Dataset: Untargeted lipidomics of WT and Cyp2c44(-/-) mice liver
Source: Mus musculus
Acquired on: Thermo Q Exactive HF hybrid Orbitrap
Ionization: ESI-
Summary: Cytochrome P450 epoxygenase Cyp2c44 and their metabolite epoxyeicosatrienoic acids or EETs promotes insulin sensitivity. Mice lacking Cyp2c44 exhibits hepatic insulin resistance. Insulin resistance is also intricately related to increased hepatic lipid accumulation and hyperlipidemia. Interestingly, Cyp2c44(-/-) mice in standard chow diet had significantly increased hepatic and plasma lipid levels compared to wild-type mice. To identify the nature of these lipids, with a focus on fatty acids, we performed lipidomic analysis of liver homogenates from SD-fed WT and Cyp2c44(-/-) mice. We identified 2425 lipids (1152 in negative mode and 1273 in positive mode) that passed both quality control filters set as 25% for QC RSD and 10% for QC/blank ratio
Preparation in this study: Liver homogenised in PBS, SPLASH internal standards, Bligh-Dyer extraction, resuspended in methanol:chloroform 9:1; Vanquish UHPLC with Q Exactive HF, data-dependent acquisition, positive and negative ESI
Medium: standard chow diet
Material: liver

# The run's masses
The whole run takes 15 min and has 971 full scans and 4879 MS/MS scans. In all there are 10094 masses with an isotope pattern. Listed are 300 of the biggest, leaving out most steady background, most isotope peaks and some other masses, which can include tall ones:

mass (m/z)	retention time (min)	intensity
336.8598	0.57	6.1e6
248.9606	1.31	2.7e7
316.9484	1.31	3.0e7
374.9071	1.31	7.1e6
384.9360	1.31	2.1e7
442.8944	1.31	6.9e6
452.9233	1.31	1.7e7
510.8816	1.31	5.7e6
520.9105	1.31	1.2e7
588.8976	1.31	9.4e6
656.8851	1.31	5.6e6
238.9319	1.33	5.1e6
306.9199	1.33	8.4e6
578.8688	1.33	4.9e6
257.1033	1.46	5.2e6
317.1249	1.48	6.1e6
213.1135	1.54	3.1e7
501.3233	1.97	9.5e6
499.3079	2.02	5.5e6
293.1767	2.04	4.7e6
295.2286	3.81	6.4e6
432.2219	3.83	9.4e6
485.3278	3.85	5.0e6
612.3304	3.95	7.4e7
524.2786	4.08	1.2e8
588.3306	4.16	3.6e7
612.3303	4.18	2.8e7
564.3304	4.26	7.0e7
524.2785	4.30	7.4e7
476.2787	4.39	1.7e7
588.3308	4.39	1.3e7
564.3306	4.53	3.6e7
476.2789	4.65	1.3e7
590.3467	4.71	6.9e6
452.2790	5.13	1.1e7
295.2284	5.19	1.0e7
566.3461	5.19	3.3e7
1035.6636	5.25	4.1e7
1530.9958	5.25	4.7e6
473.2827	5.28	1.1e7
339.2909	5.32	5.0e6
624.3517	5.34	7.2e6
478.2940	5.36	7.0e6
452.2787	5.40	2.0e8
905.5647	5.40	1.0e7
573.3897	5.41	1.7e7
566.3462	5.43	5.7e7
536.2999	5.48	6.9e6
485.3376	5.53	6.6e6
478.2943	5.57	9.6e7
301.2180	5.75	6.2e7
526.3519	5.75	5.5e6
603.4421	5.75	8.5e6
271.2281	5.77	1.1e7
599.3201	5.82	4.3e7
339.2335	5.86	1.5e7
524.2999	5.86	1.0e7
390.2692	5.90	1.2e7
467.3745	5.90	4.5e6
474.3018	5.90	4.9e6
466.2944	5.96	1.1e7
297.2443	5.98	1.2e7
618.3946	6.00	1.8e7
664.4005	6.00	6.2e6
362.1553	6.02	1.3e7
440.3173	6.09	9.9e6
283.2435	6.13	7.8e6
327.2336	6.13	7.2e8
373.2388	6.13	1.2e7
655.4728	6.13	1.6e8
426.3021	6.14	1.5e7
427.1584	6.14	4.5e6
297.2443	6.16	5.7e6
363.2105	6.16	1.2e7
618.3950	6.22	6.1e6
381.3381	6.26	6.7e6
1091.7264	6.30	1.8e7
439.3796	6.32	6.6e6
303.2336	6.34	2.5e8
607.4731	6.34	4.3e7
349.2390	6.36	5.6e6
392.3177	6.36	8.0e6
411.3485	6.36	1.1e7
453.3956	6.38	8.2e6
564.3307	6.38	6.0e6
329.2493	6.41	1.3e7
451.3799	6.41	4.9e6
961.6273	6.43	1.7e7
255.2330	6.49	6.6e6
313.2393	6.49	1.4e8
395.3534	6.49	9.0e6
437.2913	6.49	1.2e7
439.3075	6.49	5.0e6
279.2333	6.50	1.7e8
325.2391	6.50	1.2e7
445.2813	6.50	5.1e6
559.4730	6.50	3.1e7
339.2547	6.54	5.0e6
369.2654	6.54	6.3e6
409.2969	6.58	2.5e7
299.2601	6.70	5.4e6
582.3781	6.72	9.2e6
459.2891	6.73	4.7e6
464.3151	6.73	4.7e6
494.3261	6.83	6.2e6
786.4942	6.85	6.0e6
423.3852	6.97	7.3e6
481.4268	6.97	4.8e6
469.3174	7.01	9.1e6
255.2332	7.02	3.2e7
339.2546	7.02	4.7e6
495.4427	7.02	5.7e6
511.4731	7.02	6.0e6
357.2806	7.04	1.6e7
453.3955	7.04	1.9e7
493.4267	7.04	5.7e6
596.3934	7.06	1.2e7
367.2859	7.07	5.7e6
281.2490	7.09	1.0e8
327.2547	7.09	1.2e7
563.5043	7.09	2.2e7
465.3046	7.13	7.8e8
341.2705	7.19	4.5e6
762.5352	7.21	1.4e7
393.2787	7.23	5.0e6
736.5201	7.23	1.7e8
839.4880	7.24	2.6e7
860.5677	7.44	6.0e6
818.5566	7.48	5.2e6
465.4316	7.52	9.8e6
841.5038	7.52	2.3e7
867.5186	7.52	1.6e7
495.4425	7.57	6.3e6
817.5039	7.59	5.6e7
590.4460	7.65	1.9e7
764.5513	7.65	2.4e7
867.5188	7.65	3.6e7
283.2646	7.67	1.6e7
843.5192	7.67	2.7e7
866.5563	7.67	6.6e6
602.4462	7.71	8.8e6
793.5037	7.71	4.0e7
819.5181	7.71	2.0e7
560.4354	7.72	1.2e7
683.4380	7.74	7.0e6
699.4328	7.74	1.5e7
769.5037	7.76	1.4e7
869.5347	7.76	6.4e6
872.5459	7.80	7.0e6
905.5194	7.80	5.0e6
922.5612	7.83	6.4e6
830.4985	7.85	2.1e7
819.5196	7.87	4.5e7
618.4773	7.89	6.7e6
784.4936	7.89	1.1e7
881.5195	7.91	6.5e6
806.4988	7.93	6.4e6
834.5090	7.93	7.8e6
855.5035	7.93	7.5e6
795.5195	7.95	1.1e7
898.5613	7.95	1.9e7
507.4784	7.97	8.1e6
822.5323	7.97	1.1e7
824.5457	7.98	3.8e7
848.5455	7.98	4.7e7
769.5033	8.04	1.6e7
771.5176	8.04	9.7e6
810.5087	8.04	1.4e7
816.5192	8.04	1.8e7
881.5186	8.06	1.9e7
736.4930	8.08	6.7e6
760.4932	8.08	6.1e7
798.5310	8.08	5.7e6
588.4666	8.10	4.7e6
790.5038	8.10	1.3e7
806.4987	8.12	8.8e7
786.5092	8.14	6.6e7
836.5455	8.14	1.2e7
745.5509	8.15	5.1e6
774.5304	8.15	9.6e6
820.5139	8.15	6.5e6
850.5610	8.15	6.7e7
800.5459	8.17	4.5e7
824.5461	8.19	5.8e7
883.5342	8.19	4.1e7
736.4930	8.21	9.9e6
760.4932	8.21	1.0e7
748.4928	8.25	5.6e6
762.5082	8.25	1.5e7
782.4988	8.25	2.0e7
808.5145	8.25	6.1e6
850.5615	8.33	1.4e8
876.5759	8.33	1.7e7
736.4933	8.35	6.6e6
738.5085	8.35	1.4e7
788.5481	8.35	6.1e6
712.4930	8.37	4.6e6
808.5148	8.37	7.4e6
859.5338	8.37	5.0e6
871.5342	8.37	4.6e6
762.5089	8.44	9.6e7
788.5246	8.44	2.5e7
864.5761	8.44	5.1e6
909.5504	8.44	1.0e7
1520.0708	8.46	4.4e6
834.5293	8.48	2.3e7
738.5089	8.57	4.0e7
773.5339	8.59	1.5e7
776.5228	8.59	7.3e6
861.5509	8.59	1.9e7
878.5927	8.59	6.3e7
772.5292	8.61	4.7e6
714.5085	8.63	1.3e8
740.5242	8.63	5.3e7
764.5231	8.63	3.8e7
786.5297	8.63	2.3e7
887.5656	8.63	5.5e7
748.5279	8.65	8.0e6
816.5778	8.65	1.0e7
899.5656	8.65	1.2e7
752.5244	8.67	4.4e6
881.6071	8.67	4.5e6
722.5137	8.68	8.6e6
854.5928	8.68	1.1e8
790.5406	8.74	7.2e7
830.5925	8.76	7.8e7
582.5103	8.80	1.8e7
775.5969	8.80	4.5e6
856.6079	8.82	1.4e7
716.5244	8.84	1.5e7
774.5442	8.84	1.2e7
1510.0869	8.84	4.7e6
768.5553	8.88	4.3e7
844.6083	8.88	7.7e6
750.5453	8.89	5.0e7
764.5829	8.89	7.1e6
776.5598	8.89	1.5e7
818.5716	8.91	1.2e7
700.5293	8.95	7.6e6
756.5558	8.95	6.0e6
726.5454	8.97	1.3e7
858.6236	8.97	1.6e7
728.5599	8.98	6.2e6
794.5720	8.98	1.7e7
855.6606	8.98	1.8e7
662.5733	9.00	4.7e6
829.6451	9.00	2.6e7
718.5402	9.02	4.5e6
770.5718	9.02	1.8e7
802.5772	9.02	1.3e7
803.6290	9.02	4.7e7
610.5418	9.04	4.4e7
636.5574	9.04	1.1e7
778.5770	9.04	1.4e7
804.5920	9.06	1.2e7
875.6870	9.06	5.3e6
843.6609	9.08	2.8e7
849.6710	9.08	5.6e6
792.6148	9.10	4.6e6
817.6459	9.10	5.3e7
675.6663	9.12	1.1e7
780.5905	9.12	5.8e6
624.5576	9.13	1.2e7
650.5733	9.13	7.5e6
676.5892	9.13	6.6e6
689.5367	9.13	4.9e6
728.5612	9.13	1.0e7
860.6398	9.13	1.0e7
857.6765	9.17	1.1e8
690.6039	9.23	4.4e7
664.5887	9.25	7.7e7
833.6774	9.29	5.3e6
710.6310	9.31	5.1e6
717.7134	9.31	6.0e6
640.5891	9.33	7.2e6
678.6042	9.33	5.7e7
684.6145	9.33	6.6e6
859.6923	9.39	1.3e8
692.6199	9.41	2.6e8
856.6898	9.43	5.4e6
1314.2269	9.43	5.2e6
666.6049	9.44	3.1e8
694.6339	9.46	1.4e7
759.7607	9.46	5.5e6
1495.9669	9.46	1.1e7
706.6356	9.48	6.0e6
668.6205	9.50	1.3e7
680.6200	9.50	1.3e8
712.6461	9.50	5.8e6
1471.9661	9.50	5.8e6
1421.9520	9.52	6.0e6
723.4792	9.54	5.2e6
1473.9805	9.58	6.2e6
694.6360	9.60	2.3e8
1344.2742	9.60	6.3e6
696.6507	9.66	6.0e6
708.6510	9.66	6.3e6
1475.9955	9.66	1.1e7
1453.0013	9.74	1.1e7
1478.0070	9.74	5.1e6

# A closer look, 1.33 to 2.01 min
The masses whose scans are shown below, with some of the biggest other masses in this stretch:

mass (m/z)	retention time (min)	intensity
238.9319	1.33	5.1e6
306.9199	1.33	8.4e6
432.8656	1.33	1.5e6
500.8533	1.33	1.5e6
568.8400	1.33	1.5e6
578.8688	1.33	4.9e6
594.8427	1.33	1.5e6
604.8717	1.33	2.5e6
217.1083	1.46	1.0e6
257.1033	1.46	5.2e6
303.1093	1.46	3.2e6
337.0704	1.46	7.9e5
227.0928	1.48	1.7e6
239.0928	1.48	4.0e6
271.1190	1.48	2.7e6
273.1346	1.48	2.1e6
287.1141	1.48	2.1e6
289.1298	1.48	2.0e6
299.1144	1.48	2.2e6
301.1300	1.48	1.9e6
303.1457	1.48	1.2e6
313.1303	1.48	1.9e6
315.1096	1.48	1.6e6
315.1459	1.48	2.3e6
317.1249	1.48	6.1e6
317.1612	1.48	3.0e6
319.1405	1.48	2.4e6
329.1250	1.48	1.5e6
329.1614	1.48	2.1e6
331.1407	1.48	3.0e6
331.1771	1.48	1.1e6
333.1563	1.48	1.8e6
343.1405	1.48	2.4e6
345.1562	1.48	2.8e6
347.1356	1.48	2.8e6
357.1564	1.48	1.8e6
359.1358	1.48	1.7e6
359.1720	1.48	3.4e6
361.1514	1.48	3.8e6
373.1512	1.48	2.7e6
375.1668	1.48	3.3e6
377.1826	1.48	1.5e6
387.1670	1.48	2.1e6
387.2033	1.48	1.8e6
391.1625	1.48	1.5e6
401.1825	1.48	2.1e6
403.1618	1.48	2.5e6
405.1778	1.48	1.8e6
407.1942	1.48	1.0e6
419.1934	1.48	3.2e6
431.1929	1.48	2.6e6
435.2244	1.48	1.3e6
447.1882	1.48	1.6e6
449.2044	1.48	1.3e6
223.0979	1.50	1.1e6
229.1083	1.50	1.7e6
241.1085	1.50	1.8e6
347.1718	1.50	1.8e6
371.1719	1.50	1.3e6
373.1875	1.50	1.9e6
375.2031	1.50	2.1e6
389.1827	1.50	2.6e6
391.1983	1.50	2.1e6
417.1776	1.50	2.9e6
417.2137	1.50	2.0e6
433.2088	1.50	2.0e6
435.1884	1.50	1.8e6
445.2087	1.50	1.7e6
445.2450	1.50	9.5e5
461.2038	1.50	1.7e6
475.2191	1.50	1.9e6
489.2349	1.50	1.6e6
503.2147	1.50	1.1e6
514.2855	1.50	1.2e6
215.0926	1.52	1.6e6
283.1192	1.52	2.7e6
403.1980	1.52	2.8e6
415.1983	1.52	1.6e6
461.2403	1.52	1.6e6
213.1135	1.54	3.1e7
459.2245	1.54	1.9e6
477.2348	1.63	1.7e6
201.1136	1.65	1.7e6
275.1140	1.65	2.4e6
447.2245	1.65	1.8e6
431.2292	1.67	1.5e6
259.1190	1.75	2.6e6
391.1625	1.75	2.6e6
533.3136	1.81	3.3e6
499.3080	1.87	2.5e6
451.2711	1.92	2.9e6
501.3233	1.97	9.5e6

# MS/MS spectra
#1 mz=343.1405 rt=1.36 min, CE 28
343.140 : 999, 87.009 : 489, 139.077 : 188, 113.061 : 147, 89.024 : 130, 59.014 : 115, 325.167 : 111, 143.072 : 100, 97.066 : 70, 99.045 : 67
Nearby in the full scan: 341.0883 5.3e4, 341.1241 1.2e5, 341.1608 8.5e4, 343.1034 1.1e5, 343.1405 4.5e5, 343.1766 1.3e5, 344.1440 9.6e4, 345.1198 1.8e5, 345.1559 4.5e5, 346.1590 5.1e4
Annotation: Composition C16H23O8-; not identified further. Confidence 0.93.
Fragment ions: 59.014 C2H3O2-; 87.009 C3H3O3-; 89.024 C3H5O3-; 97.066 C6H9O-; 99.045 C5H7O2-; 113.061 C6H9O2-; 139.077 C8H11O2-; 143.072 C7H11O3-; 343.140 precursor

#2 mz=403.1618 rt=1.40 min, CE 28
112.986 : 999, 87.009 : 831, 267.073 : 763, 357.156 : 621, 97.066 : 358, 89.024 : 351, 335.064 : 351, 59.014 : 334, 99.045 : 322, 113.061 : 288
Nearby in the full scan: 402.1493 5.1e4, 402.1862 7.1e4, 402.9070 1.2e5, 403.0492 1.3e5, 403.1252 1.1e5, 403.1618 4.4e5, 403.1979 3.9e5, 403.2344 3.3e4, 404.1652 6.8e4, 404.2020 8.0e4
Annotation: Best ion formula, uncertain: C18H27O10-. Confidence 0.81. The spectrum may be mixed.
Fragment ions: 59.014 C2H3O2-; 87.009 C3H3O3-; 89.024 C3H5O3-; 97.066 C6H9O-; 99.045 C5H7O2-; 113.061 C6H9O2-; 267.073 C9H15O9-; 357.156 C17H25O8- (CH2O2 lost)

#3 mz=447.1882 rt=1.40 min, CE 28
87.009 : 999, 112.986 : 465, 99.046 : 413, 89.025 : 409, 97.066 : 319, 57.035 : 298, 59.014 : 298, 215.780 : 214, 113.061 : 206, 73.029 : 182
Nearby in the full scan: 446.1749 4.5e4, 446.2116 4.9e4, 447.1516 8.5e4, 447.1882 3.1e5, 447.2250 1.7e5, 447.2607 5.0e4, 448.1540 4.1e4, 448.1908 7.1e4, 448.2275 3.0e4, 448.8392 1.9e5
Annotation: Best ion formula, uncertain: C20H31O11-. Confidence 0.90.
Fragment ions: 57.035 C3H5O-; 59.014 C2H3O2-; 73.029 C3H5O2-; 87.009 C3H3O3-; 89.025 C3H5O3-; 97.066 C6H9O-; 99.046 C5H7O2-; 113.061 C6H9O2-

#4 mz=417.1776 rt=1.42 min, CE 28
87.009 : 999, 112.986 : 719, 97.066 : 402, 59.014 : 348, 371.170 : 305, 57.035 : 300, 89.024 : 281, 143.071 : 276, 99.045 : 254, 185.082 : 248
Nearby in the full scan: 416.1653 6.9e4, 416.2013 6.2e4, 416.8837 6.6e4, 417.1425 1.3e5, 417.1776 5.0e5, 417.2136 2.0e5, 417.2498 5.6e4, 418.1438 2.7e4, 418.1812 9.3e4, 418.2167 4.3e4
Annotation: Best ion formula, uncertain: C19H29O10-. Confidence 0.81. The spectrum may be mixed.
Fragment ions: 57.035 C3H5O-; 59.014 C2H3O2-; 87.009 C3H3O3-; 89.024 C3H5O3-; 97.066 C6H9O-; 99.045 C5H7O2-; 143.071 C7H11O3-; 185.082 C9H13O4-; 371.170 C18H27O8- (CH2O2 lost)

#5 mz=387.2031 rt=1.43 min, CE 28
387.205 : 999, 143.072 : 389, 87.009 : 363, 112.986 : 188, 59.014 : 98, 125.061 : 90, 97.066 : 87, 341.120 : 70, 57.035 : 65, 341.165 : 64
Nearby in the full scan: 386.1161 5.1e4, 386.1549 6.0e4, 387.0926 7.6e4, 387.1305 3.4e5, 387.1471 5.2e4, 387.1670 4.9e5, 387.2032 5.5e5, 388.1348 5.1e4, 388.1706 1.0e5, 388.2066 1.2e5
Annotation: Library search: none. No confident formula. By mass alone: 143.072 C7H11O3-, 125.061 C7H9O2-, 97.066 C6H9O-, 87.009 C3H3O3-, 59.014 C2H3O2-, 57.035 C3H5O-. The spectrum may be mixed.

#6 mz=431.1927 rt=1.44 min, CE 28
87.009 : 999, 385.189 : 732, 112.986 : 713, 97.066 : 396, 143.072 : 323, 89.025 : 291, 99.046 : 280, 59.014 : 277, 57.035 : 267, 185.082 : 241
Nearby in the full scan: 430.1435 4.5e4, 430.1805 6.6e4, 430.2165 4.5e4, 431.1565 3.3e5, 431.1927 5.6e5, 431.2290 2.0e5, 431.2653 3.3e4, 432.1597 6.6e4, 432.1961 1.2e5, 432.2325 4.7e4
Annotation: Composition C20H31O10-; not identified further. Confidence 0.97.
Fragment ions: 57.035 C3H5O-; 59.014 C2H3O2-; 87.009 C3H3O3-; 89.025 C3H5O3-; 97.066 C6H9O-; 99.046 C5H7O2-; 143.072 C7H11O3-; 185.082 C9H13O4-

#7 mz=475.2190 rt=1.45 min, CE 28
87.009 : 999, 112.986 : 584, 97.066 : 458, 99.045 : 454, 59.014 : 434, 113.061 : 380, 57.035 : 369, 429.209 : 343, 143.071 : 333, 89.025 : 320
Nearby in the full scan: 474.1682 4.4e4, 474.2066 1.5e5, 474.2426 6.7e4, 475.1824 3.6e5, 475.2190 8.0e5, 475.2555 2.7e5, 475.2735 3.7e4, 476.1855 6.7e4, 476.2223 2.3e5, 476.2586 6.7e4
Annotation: Composition C22H35O11-; not identified further. Confidence 0.91.
Fragment ions: 57.035 C3H5O-; 59.014 C2H3O2-; 87.009 C3H3O3-; 89.025 C3H5O3-; 97.066 C6H9O-; 99.045 C5H7O2-; 113.061 C6H9O2-; 143.071 C7H11O3-

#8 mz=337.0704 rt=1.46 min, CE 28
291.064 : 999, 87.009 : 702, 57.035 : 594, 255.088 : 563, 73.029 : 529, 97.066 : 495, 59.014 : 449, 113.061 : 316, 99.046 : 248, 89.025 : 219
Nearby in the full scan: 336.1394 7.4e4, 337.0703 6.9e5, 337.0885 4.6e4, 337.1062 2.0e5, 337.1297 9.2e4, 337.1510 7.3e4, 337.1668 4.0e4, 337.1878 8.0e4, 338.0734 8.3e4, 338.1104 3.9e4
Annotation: Best ion formula, uncertain: C13H18ClO8-. Confidence 0.51.
Fragment ions: 57.035 C3H5O-; 59.014 C2H3O2-; 73.029 C3H5O2-; 87.009 C3H3O3-; 89.025 C3H5O3-; 97.066 C6H9O-; 99.046 C5H7O2-; 113.061 C6H9O2-; 255.088 C12H15O6- (CH3ClO2 lost); 291.064 C12H16ClO6- (CH2O2 lost)

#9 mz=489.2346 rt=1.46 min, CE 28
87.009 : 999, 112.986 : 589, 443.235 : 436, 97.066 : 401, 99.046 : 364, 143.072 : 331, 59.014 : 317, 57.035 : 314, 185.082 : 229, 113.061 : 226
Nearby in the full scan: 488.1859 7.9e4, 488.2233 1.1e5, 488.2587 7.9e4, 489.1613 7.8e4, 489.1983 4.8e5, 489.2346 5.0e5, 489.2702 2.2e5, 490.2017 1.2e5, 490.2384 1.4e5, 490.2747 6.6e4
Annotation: Composition C23H37O11-; not identified further. Confidence 0.98.
Fragment ions: 57.035 C3H5O-; 59.014 C2H3O2-; 87.009 C3H3O3-; 97.066 C6H9O-; 99.046 C5H7O2-; 113.061 C6H9O2-; 143.072 C7H11O3-; 185.082 C9H13O4-

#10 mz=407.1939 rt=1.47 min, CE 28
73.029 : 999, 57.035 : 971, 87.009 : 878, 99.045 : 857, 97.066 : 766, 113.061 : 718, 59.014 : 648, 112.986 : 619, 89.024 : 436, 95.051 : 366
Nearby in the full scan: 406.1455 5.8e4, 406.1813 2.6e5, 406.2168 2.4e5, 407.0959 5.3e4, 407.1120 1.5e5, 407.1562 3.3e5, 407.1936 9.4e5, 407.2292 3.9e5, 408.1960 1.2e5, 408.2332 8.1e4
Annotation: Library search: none. Tentative formulas, best first: C19H27N4O6- 0.71. Under C19H27N4O6-: assigned product ions: 113.061 C6H9O2-, 99.045 C5H7O2-, 97.066 C6H9O-, 95.051 C6H7O-, 89.024 C3H5O3-, 87.009 C3H3O3-, 73.029 C3H5O2-, 59.014 C2H3O2-, 57.035 C3H5O-. The spectrum may be mixed.

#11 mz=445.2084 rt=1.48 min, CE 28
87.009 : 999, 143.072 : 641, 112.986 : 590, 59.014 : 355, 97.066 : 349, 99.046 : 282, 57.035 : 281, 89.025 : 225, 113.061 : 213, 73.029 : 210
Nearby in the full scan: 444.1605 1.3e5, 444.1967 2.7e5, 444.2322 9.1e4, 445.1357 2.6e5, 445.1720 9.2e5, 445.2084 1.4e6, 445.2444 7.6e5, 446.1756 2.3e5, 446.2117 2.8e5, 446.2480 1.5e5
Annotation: Best ion formula, uncertain: C21H33O10-. Confidence 0.81. The spectrum may be mixed.
Fragment ions: 57.035 C3H5O-; 59.014 C2H3O2-; 73.029 C3H5O2-; 87.009 C3H3O3-; 89.025 C3H5O3-; 97.066 C6H9O-; 99.046 C5H7O2-; 113.061 C6H9O2-; 143.072 C7H11O3-

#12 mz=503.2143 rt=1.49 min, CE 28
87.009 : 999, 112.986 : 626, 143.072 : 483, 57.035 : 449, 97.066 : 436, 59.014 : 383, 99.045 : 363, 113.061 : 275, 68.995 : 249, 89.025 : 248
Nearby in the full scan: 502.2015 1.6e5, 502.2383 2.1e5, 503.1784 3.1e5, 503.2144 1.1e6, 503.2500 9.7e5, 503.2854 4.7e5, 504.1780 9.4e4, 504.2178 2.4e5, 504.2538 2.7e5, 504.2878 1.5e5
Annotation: Best ion formula, uncertain: C23H35O12-. Confidence 0.60. The spectrum may be mixed.
Fragment ions: 57.035 C3H5O-; 59.014 C2H3O2-; 87.009 C3H3O3-; 89.025 C3H5O3-; 97.066 C6H9O-; 99.045 C5H7O2-; 113.061 C6H9O2-; 143.072 C7H11O3-

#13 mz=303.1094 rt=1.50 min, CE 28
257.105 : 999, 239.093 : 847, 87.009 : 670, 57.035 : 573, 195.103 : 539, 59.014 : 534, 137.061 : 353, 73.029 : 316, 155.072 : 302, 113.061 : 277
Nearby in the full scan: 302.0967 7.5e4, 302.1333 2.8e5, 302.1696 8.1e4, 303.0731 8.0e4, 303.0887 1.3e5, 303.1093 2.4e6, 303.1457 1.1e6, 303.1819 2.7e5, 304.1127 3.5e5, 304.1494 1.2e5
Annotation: Composition C13H19O8-; not identified further. Confidence 0.99.
Fragment ions: 57.035 C3H5O-; 59.014 C2H3O2-; 73.029 C3H5O2-; 87.009 C3H3O3-; 113.061 C6H9O2-; 137.061 C8H9O2-; 155.072 C8H11O3-; 195.103 C11H15O3-; 239.093 C12H15O5- (CH2O2 + H2O lost)

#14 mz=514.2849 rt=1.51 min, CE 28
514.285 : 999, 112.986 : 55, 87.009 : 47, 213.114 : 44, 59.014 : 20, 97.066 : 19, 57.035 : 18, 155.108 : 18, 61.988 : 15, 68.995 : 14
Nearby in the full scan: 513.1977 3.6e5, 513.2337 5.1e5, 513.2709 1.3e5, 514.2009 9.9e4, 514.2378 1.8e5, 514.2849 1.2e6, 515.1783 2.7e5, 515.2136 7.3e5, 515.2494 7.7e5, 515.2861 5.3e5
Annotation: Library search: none. No confident formula. By mass alone: 155.108 C9H15O2-, 97.066 C6H9O-, 87.009 C3H3O3-, 59.014 C2H3O2-, 57.035 C3H5O-.

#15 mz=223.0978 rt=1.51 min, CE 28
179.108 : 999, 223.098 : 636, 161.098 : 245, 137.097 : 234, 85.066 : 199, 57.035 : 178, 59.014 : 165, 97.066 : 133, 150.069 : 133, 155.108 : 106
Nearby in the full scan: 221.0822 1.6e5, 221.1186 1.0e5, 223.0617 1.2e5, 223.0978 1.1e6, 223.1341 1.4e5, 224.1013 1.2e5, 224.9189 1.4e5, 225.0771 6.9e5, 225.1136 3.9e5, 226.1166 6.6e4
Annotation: C12H15O4-; most likely C12H16O4 as [M-H]-. No structure assigned. Confidence 0.99.
Fragment ions: 57.035 C3H5O-; 59.014 C2H3O2-; 85.066 C5H9O-; 97.066 C6H9O-; 137.097 C9H13O- (C3H2O3 lost); 150.069 C9H10O2-•; 161.098 C11H13O- (CH2O3 lost); 179.108 C11H15O2- (CO2 lost); 223.098 precursor

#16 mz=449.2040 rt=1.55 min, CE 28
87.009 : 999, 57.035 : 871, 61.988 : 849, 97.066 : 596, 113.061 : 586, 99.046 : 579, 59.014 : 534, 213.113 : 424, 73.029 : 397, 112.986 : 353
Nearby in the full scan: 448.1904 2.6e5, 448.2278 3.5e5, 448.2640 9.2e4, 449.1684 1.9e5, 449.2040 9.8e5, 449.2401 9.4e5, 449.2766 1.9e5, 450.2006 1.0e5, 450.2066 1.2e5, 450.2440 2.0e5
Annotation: Best ion formula, uncertain: C20H33O11-. Confidence 0.60. The spectrum may be mixed.
Fragment ions: 57.035 C3H5O-; 59.014 C2H3O2-; 73.029 C3H5O2-; 87.009 C3H3O3-; 97.066 C6H9O-; 99.046 C5H7O2-; 113.061 C6H9O2-; 213.113 C11H17O4-

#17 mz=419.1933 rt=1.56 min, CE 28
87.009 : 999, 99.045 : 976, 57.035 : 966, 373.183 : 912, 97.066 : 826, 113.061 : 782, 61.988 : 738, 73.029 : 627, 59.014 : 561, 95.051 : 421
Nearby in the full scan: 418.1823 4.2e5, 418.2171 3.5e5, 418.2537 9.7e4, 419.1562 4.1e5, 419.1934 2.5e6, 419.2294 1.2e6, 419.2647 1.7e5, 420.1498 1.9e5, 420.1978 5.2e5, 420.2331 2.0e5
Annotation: Best ion formula, uncertain: C19H31O10-. Confidence 0.77.
Fragment ions: 57.035 C3H5O-; 59.014 C2H3O2-; 73.029 C3H5O2-; 87.009 C3H3O3-; 95.051 C6H7O-; 97.066 C6H9O-; 99.045 C5H7O2-; 113.061 C6H9O2-

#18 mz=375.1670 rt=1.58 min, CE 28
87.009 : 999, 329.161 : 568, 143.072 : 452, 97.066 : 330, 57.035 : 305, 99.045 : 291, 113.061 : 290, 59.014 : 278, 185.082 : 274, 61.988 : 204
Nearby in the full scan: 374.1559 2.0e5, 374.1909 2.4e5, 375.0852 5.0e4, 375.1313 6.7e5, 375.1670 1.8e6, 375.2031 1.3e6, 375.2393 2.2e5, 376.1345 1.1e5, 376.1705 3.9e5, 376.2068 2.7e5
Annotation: Best ion formula, uncertain: C17H27O9-. Confidence 0.81. The spectrum may be mixed.
Fragment ions: 57.035 C3H5O-; 59.014 C2H3O2-; 87.009 C3H3O3-; 97.066 C6H9O-; 99.045 C5H7O2-; 113.061 C6H9O2-; 143.072 C7H11O3-; 185.082 C9H13O4-; 329.161 C16H25O7- (CH2O2 lost)

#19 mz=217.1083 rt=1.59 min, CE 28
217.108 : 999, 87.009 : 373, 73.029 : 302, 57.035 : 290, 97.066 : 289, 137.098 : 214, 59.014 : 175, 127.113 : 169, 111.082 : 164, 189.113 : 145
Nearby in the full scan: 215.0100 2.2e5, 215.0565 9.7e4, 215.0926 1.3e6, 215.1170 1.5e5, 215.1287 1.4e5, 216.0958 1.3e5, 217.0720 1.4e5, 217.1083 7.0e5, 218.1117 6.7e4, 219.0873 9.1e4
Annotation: Composition C10H17O5-; not identified further. Confidence 0.99.
Fragment ions: 57.035 C3H5O-; 59.014 C2H3O2-; 73.029 C3H5O2-; 87.009 C3H3O3-; 97.066 C6H9O-; 111.082 C7H11O-; 127.113 C8H15O- (C2H2O4 lost); 137.098 C9H13O- (CH4O4 lost); 189.113 C9H17O4- (CO lost); 217.108 precursor

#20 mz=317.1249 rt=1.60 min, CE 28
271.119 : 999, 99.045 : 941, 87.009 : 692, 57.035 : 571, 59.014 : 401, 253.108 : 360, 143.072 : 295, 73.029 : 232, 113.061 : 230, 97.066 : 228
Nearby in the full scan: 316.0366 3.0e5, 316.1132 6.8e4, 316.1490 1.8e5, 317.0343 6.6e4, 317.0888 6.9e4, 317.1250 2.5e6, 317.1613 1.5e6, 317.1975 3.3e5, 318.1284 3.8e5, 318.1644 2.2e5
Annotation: Composition C14H21O8-; not identified further. Confidence 0.94.
Fragment ions: 57.035 C3H5O-; 59.014 C2H3O2-; 73.029 C3H5O2-; 87.009 C3H3O3-; 97.066 C6H9O-; 99.045 C5H7O2-; 113.061 C6H9O2-; 143.072 C7H11O3-; 253.108 C13H17O5- (CH2O2 + H2O lost); 271.119 C13H19O6- (CH2O2 lost)

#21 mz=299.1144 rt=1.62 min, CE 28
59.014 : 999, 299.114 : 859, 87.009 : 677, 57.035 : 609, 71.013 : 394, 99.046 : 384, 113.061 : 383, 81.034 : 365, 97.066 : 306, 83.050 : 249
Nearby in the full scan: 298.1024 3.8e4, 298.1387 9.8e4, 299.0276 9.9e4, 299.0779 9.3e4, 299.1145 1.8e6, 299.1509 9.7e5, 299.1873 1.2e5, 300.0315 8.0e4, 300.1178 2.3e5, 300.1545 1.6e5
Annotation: Best ion formula, uncertain: C14H19O7-. Confidence 0.78.
Fragment ions: 57.035 C3H5O-; 59.014 C2H3O2-; 71.013 C3H3O2-; 81.034 C5H5O-; 83.050 C5H7O-; 87.009 C3H3O3-; 97.066 C6H9O-; 99.046 C5H7O2-; 113.061 C6H9O2-; 299.114 precursor

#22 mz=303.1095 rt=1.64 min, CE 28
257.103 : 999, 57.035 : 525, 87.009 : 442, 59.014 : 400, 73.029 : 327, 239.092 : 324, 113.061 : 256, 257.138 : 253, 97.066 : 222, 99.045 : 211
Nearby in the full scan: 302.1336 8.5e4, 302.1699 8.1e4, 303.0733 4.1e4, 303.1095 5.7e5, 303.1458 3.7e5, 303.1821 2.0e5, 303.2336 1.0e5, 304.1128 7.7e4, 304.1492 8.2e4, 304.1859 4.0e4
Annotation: Comes out with scan 20, and the two masses fit one molecule, C12H18O6, as [M+CH3COO]- there and [M+HCOO]- here. So this ion is probably C13H19O8-.
Fragment ions: 57.035 C3H5O-; 59.014 C2H3O2-; 73.029 C3H5O2-; 87.009 C3H3O3-; 97.066 C6H9O-; 99.045 C5H7O2-; 113.061 C6H9O2-; 239.092 C12H15O5- (CH2O2 + H2O lost); 257.103 C12H17O6- (CH2O2 lost)

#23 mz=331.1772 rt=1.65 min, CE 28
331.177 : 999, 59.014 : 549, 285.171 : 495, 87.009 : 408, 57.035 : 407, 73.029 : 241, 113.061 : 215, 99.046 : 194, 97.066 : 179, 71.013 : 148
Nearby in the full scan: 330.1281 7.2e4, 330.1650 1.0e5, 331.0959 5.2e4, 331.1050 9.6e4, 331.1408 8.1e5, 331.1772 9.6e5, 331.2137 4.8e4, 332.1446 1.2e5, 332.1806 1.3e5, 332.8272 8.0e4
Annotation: Best ion formula, uncertain: C16H27O7-. Confidence 0.59. The spectrum may be mixed.
Fragment ions: 57.035 C3H5O-; 59.014 C2H3O2-; 71.013 C3H3O2-; 73.029 C3H5O2-; 87.009 C3H3O3-; 97.066 C6H9O-; 99.046 C5H7O2-; 113.061 C6H9O2-; 285.171 C15H25O5- (CH2O2 lost); 331.177 precursor

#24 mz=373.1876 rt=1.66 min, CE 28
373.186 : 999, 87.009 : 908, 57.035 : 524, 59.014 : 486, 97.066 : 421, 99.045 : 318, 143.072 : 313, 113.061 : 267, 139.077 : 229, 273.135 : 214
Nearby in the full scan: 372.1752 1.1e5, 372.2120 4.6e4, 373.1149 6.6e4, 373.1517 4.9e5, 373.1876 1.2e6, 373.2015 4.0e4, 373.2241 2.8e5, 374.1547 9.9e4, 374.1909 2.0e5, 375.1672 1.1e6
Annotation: Best ion formula, uncertain: C18H29O8-. Another ion of the same compound would help confirm this. Confidence 0.76.
Fragment ions: 57.035 C3H5O-; 59.014 C2H3O2-; 87.009 C3H3O3-; 97.066 C6H9O-; 99.045 C5H7O2-; 113.061 C6H9O2-; 139.077 C8H11O2-; 143.072 C7H11O3-; 273.135 C13H21O6-; 373.186 precursor

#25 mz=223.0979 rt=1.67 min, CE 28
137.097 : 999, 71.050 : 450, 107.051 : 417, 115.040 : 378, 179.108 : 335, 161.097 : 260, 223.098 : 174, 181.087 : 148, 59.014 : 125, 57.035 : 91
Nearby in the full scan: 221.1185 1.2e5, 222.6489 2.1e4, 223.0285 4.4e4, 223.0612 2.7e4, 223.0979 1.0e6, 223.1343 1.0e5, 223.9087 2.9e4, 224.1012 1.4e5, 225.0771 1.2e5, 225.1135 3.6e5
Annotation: C12H15O4-; most likely C12H16O4 as [M-H]-. No structure assigned. Confidence 1.00.
Fragment ions: 57.035 C3H5O-; 59.014 C2H3O2-; 71.050 C4H7O-; 107.051 C7H7O-; 115.040 C5H7O3-; 137.097 C9H13O- (C3H2O3 lost); 161.097 C11H13O- (CH2O3 lost); 179.108 C11H15O2- (CO2 lost); 181.087 C10H13O3- (C2H2O lost); 223.098 precursor

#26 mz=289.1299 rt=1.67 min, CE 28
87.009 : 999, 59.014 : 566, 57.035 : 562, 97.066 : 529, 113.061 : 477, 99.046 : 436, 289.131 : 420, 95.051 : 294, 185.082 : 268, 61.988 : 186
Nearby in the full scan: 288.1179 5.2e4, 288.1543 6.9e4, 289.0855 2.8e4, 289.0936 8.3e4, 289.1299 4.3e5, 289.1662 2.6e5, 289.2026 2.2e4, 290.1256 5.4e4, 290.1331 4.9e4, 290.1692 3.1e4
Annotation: Best ion formula, uncertain: C13H21O7-. Confidence 0.73.
Fragment ions: 57.035 C3H5O-; 59.014 C2H3O2-; 87.009 C3H3O3-; 95.051 C6H7O-; 97.066 C6H9O-; 99.046 C5H7O2-; 113.061 C6H9O2-; 185.082 C9H13O4-; 289.131 precursor

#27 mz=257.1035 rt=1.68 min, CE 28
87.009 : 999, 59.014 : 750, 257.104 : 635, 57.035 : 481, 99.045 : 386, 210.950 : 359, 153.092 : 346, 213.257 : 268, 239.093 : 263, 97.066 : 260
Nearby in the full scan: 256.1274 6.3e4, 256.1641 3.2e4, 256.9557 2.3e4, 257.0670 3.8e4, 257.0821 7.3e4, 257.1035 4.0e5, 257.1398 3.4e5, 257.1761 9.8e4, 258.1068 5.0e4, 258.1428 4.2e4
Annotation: Elutes with scan 13, and the two masses fit one molecule, C12H18O6, as [M+HCOO]- there and [M-H]- here. The ion is then C12H17O6-.
Fragment ions: 57.035 C3H5O-; 59.014 C2H3O2-; 87.009 C3H3O3-; 97.066 C6H9O-; 99.045 C5H7O2-; 153.092 C9H13O2-; 239.093 C12H15O5- (H2O lost); 257.104 precursor

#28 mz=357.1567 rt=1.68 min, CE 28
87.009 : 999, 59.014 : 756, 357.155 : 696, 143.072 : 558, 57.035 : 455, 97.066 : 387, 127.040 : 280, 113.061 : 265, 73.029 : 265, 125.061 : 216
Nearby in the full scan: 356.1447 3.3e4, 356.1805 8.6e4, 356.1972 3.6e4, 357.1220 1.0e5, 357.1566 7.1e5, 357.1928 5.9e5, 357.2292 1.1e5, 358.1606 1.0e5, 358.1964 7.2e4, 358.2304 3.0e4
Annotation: This mass peaks at the same time as that of scan 4, and the two masses fit one molecule, C17H26O8, as [M+CH3COO]- there and [M-H]- here. That would make the ion C17H25O8-.
Fragment ions: 57.035 C3H5O-; 59.014 C2H3O2-; 73.029 C3H5O2-; 87.009 C3H3O3-; 97.066 C6H9O-; 113.061 C6H9O2-; 125.061 C7H9O2-; 127.040 C6H7O3-; 143.072 C7H11O3-; 357.155 precursor

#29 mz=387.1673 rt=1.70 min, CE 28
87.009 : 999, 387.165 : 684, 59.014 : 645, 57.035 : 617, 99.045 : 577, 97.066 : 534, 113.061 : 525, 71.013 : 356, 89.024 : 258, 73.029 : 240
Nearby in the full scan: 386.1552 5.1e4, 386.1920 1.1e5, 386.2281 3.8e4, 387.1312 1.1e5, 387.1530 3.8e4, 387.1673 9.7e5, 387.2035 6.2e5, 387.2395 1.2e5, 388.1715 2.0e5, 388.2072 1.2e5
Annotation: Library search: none. Tentative formulas, best first: C19H23N4O5- 0.31. By mass alone: 113.061 C6H9O2-, 99.045 C5H7O2-, 97.066 C6H9O-, 89.024 C3H5O3-, 87.009 C3H3O3-, 59.014 C2H3O2-, 57.035 C3H5O-. Possible markers: 89.024 (lactate).

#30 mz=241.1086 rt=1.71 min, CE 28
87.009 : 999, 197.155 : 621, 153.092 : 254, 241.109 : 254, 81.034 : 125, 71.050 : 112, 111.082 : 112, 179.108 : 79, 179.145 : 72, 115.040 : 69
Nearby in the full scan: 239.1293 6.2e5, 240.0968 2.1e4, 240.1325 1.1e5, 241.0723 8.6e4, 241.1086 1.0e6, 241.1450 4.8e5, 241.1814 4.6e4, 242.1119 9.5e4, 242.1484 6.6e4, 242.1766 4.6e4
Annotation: Composition C12H17O5-; not identified further. Confidence 0.99.
Fragment ions: 71.050 C4H7O-; 81.034 C5H5O-; 87.009 C3H3O3-; 111.082 C7H11O-; 115.040 C5H7O3-; 153.092 C9H13O2- (C3H4O3 lost); 179.108 C11H15O2- (CH2O3 lost); 241.109 precursor

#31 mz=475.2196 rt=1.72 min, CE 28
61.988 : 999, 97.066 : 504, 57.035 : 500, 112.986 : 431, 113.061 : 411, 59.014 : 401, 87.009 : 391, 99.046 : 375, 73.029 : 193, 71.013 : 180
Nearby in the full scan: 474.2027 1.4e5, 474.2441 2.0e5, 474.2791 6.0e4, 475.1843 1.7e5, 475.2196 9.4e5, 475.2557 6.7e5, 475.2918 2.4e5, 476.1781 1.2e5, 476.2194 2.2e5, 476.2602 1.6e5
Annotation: Best ion formula, uncertain: C22H35O11-. Confidence 0.56. The spectrum may be mixed.
Fragment ions: 57.035 C3H5O-; 59.014 C2H3O2-; 71.013 C3H3O2-; 73.029 C3H5O2-; 87.009 C3H3O3-; 97.066 C6H9O-; 99.046 C5H7O2-; 113.061 C6H9O2-

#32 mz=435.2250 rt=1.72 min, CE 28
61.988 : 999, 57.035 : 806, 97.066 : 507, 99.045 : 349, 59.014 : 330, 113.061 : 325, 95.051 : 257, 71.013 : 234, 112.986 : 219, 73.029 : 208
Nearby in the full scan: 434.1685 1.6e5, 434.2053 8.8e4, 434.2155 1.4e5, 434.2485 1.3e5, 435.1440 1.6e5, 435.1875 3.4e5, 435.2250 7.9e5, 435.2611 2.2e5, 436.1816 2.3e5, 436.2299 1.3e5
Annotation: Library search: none. Tentative formulas, best first: C21H31N4O6- 0.22. By mass alone: 113.061 C6H9O2-, 99.045 C5H7O2-, 97.066 C6H9O-, 95.051 C6H7O-, 59.014 C2H3O2-, 57.035 C3H5O-. The spectrum may be mixed.

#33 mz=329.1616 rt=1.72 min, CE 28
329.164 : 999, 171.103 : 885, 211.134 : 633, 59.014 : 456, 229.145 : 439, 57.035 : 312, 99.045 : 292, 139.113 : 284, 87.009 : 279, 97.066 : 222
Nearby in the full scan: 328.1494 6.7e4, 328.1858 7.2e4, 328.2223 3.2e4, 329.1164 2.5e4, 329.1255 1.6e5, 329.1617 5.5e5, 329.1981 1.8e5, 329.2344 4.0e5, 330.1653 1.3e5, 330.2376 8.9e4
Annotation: Best ion formula, uncertain: C16H25O7-. This spectrum alone may not be enough to confirm it. Confidence 0.75. The spectrum may be mixed.
Fragment ions: 57.035 C3H5O-; 59.014 C2H3O2-; 87.009 C3H3O3-; 97.066 C6H9O-; 99.045 C5H7O2-; 139.113 C9H15O-; 171.103 C9H15O3-; 211.134 C12H19O3-; 229.145 C12H21O4-; 329.164 precursor

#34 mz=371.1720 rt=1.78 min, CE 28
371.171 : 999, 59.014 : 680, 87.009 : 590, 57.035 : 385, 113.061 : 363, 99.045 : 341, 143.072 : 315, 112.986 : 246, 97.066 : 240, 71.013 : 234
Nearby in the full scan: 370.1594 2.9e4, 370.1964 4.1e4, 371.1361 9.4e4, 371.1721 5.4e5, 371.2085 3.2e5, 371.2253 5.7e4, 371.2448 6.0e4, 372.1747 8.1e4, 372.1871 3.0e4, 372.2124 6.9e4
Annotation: This mass peaks at the same time as that of scan 6, and together they fit one molecule, C18H28O8, as [M+CH3COO]- there and [M-H]- here. So this ion is probably C18H27O8-.
Fragment ions: 57.035 C3H5O-; 59.014 C2H3O2-; 71.013 C3H3O2-; 87.009 C3H3O3-; 97.066 C6H9O-; 99.045 C5H7O2-; 113.061 C6H9O2-; 143.072 C7H11O3-; 371.171 precursor

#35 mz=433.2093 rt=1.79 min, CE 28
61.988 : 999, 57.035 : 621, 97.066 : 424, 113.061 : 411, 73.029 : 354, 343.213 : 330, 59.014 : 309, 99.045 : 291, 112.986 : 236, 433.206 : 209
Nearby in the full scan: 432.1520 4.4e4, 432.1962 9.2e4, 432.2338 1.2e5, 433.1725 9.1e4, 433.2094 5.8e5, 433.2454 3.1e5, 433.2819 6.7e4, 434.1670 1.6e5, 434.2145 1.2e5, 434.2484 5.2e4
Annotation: Best ion formula, uncertain: C20H33O10-. This spectrum alone may not be enough to confirm it. Confidence 0.76.
Fragment ions: 57.035 C3H5O-; 59.014 C2H3O2-; 73.029 C3H5O2-; 97.066 C6H9O-; 99.045 C5H7O2-; 113.061 C6H9O2-; 343.213 C18H31O6- (C2H2O4 lost); 433.206 precursor

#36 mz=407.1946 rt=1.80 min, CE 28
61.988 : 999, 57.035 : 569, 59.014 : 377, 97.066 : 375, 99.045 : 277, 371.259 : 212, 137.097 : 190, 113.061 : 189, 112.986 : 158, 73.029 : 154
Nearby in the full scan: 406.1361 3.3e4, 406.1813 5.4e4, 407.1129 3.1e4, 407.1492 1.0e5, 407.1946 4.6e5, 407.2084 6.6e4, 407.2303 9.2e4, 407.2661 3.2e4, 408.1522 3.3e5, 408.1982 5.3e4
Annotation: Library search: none. Tentative formulas, best first: C19H27N4O6- 0.54. Under C19H27N4O6-: assigned ions: 137.097 C9H13O-, 113.061 C6H9O2-, 99.045 C5H7O2-, 97.066 C6H9O-, 73.029 C3H5O2-, 59.014 C2H3O2-, 57.035 C3H5O-.

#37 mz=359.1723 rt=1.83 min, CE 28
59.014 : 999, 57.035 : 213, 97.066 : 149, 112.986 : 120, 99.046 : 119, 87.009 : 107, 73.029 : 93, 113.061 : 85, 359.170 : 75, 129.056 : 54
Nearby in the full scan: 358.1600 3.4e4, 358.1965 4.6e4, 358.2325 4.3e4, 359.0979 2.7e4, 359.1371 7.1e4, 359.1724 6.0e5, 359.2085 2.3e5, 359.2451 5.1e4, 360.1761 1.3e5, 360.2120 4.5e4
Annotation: This mass peaks at the same time as that of scan 17, and the two masses fit one molecule, C17H28O8, as [M+CH3COO]- there and [M-H]- here. That would make the ion C17H27O8-.
Fragment ions: 57.035 C3H5O-; 59.014 C2H3O2-; 73.029 C3H5O2-; 87.009 C3H3O3-; 97.066 C6H9O-; 99.046 C5H7O2-; 113.061 C6H9O2-; 129.056 C6H9O3-; 359.170 precursor

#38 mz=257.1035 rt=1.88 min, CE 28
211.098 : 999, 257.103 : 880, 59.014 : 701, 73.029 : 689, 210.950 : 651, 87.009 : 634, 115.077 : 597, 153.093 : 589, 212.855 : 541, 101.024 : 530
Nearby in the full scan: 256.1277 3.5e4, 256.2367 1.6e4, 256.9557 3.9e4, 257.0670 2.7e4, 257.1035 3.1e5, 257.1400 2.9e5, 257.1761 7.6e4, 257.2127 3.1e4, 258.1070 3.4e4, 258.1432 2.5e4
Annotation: This mass peaks at the same time as that of scan 13, and together they fit one molecule, C12H18O6, as [M+HCOO]- there and [M-H]- here. That would make the ion C12H17O6-.
Fragment ions: 59.014 C2H3O2-; 73.029 C3H5O2-; 87.009 C3H3O3-; 101.024 C4H5O3-; 115.077 C6H11O2-; 153.093 C9H13O2-; 211.098 C11H15O4- (CH2O2 lost); 257.103 precursor

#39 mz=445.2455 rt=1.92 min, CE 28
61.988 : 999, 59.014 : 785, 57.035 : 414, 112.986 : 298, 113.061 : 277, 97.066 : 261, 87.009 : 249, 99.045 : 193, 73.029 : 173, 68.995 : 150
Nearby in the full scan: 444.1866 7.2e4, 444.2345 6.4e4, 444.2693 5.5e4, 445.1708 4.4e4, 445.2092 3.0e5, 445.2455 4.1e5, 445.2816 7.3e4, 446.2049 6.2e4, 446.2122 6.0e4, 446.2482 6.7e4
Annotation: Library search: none. Tentative formulas, best first: C23H33N4O5- 0.33. By mass alone: 113.061 C6H9O2-, 99.045 C5H7O2-, 97.066 C6H9O-, 87.009 C3H3O3-, 59.014 C2H3O2-, 57.035 C3H5O-. The spectrum may be mixed.

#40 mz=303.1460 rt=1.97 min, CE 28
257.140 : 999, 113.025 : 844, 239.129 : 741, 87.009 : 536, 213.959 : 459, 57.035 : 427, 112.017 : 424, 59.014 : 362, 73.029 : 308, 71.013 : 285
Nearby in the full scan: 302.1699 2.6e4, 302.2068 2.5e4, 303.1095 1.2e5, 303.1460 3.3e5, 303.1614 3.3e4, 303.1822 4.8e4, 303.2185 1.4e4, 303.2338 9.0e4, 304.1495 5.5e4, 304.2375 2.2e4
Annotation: Best ion formula, uncertain: C14H23O7-. Confidence 0.51.
Fragment ions: 57.035 C3H5O-; 59.014 C2H3O2-; 71.013 C3H3O2-; 73.029 C3H5O2-; 87.009 C3H3O3-; 112.017 C5H4O3-•; 113.025 C5H5O3-; 239.129 C13H19O4- (CH2O2 + H2O lost); 257.140 C13H21O5- (CH2O2 lost)

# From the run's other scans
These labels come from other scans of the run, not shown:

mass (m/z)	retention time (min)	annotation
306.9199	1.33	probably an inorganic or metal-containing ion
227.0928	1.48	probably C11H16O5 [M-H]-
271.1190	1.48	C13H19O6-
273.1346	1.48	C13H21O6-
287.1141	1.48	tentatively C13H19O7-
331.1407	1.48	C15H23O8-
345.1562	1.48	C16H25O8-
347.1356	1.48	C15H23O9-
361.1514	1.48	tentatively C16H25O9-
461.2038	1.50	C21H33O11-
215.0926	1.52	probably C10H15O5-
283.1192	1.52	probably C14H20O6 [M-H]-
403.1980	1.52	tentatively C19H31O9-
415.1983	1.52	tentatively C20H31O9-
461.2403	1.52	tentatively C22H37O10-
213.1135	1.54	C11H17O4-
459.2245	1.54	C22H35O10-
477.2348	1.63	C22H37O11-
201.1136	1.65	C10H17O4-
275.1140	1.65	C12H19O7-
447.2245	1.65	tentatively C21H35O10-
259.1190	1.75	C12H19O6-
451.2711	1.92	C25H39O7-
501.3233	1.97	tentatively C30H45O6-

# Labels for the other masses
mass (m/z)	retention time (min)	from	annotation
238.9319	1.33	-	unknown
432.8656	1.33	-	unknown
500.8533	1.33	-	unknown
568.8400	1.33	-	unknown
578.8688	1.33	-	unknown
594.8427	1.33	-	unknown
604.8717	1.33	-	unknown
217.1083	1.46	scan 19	C10H17O5-
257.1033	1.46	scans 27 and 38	C12H17O6-, which with 303.1093 and 239.0928 fits [M-H]- of C12H18O6
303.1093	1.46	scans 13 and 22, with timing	probably [M+HCOO]- of the molecule that gives 257.1033 (C12H18O6)
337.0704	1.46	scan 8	tentatively C13H18ClO8-
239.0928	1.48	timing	probably [M-H-H2O]- of the molecule that gives 257.1033 (C12H18O6)
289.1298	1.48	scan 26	tentatively C13H21O7-
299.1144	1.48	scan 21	tentatively C14H19O7-
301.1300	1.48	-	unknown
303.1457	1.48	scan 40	tentatively C14H23O7-
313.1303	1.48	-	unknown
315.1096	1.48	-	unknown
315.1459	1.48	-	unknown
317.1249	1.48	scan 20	C14H21O8-
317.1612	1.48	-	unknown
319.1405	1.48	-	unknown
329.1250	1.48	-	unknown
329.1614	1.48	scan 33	tentatively C16H25O7- (the spectrum may be mixed)
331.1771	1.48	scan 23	tentatively C16H27O7- (the spectrum may be mixed)
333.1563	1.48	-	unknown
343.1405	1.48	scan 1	C16H23O8-
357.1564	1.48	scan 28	tentatively C17H25O8- (the spectrum may be mixed)
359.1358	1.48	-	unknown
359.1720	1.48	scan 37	C17H27O8-
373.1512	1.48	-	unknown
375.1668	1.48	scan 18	tentatively C17H27O9- (the spectrum may be mixed)
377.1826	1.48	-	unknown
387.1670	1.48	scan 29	unknown
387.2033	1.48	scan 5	unknown
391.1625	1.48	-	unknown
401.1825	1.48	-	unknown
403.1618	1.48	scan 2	tentatively C18H27O10- (the spectrum may be mixed)
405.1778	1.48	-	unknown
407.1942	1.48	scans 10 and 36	unknown
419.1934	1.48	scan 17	tentatively C19H31O10-
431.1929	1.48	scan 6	C20H31O10-
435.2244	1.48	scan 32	unknown
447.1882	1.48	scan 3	tentatively C20H31O11-
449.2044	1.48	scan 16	tentatively C20H33O11- (the spectrum may be mixed), which with 389.1827, 435.1884 and 371.1719 fits [M+CH3COO]- of C18H30O9
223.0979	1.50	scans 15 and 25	probably C12H16O4 [M-H]-
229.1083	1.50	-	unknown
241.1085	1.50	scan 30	C12H17O5-
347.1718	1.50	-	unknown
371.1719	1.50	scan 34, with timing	probably [M-H-H2O]- of the molecule that gives 449.2044 (tentatively C18H30O9)
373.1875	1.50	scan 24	tentatively C18H29O8-
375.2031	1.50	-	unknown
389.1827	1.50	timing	probably [M-H]- of the molecule that gives 449.2044 (tentatively C18H30O9)
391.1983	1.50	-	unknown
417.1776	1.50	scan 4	tentatively C19H29O10- (the spectrum may be mixed)
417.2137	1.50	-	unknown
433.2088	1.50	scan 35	tentatively C20H33O10-
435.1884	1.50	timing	probably [M+HCOO]- of the molecule that gives 449.2044 (tentatively C18H30O9)
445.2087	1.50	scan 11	tentatively C21H33O10- (the spectrum may be mixed)
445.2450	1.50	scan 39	unknown
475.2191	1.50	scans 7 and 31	C22H35O11-
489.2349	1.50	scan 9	C23H37O11-
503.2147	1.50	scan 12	tentatively C23H35O12- (the spectrum may be mixed)
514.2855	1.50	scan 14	unknown
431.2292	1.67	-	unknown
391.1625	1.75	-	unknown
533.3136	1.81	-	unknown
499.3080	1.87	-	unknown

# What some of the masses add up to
- At 1.46 min, 3 masses probably come from one molecule, C12H18O6: 257.1033 [M-H]-, 303.1093 [M+HCOO]- and 239.0928 [M-H-H2O]-.
- At 1.48 min, 4 masses probably come from one molecule, C18H30O9: 449.2044 [M+CH3COO]-, 389.1827 [M-H]-, 435.1884 [M+HCOO]- and 371.1719 [M-H-H2O]-.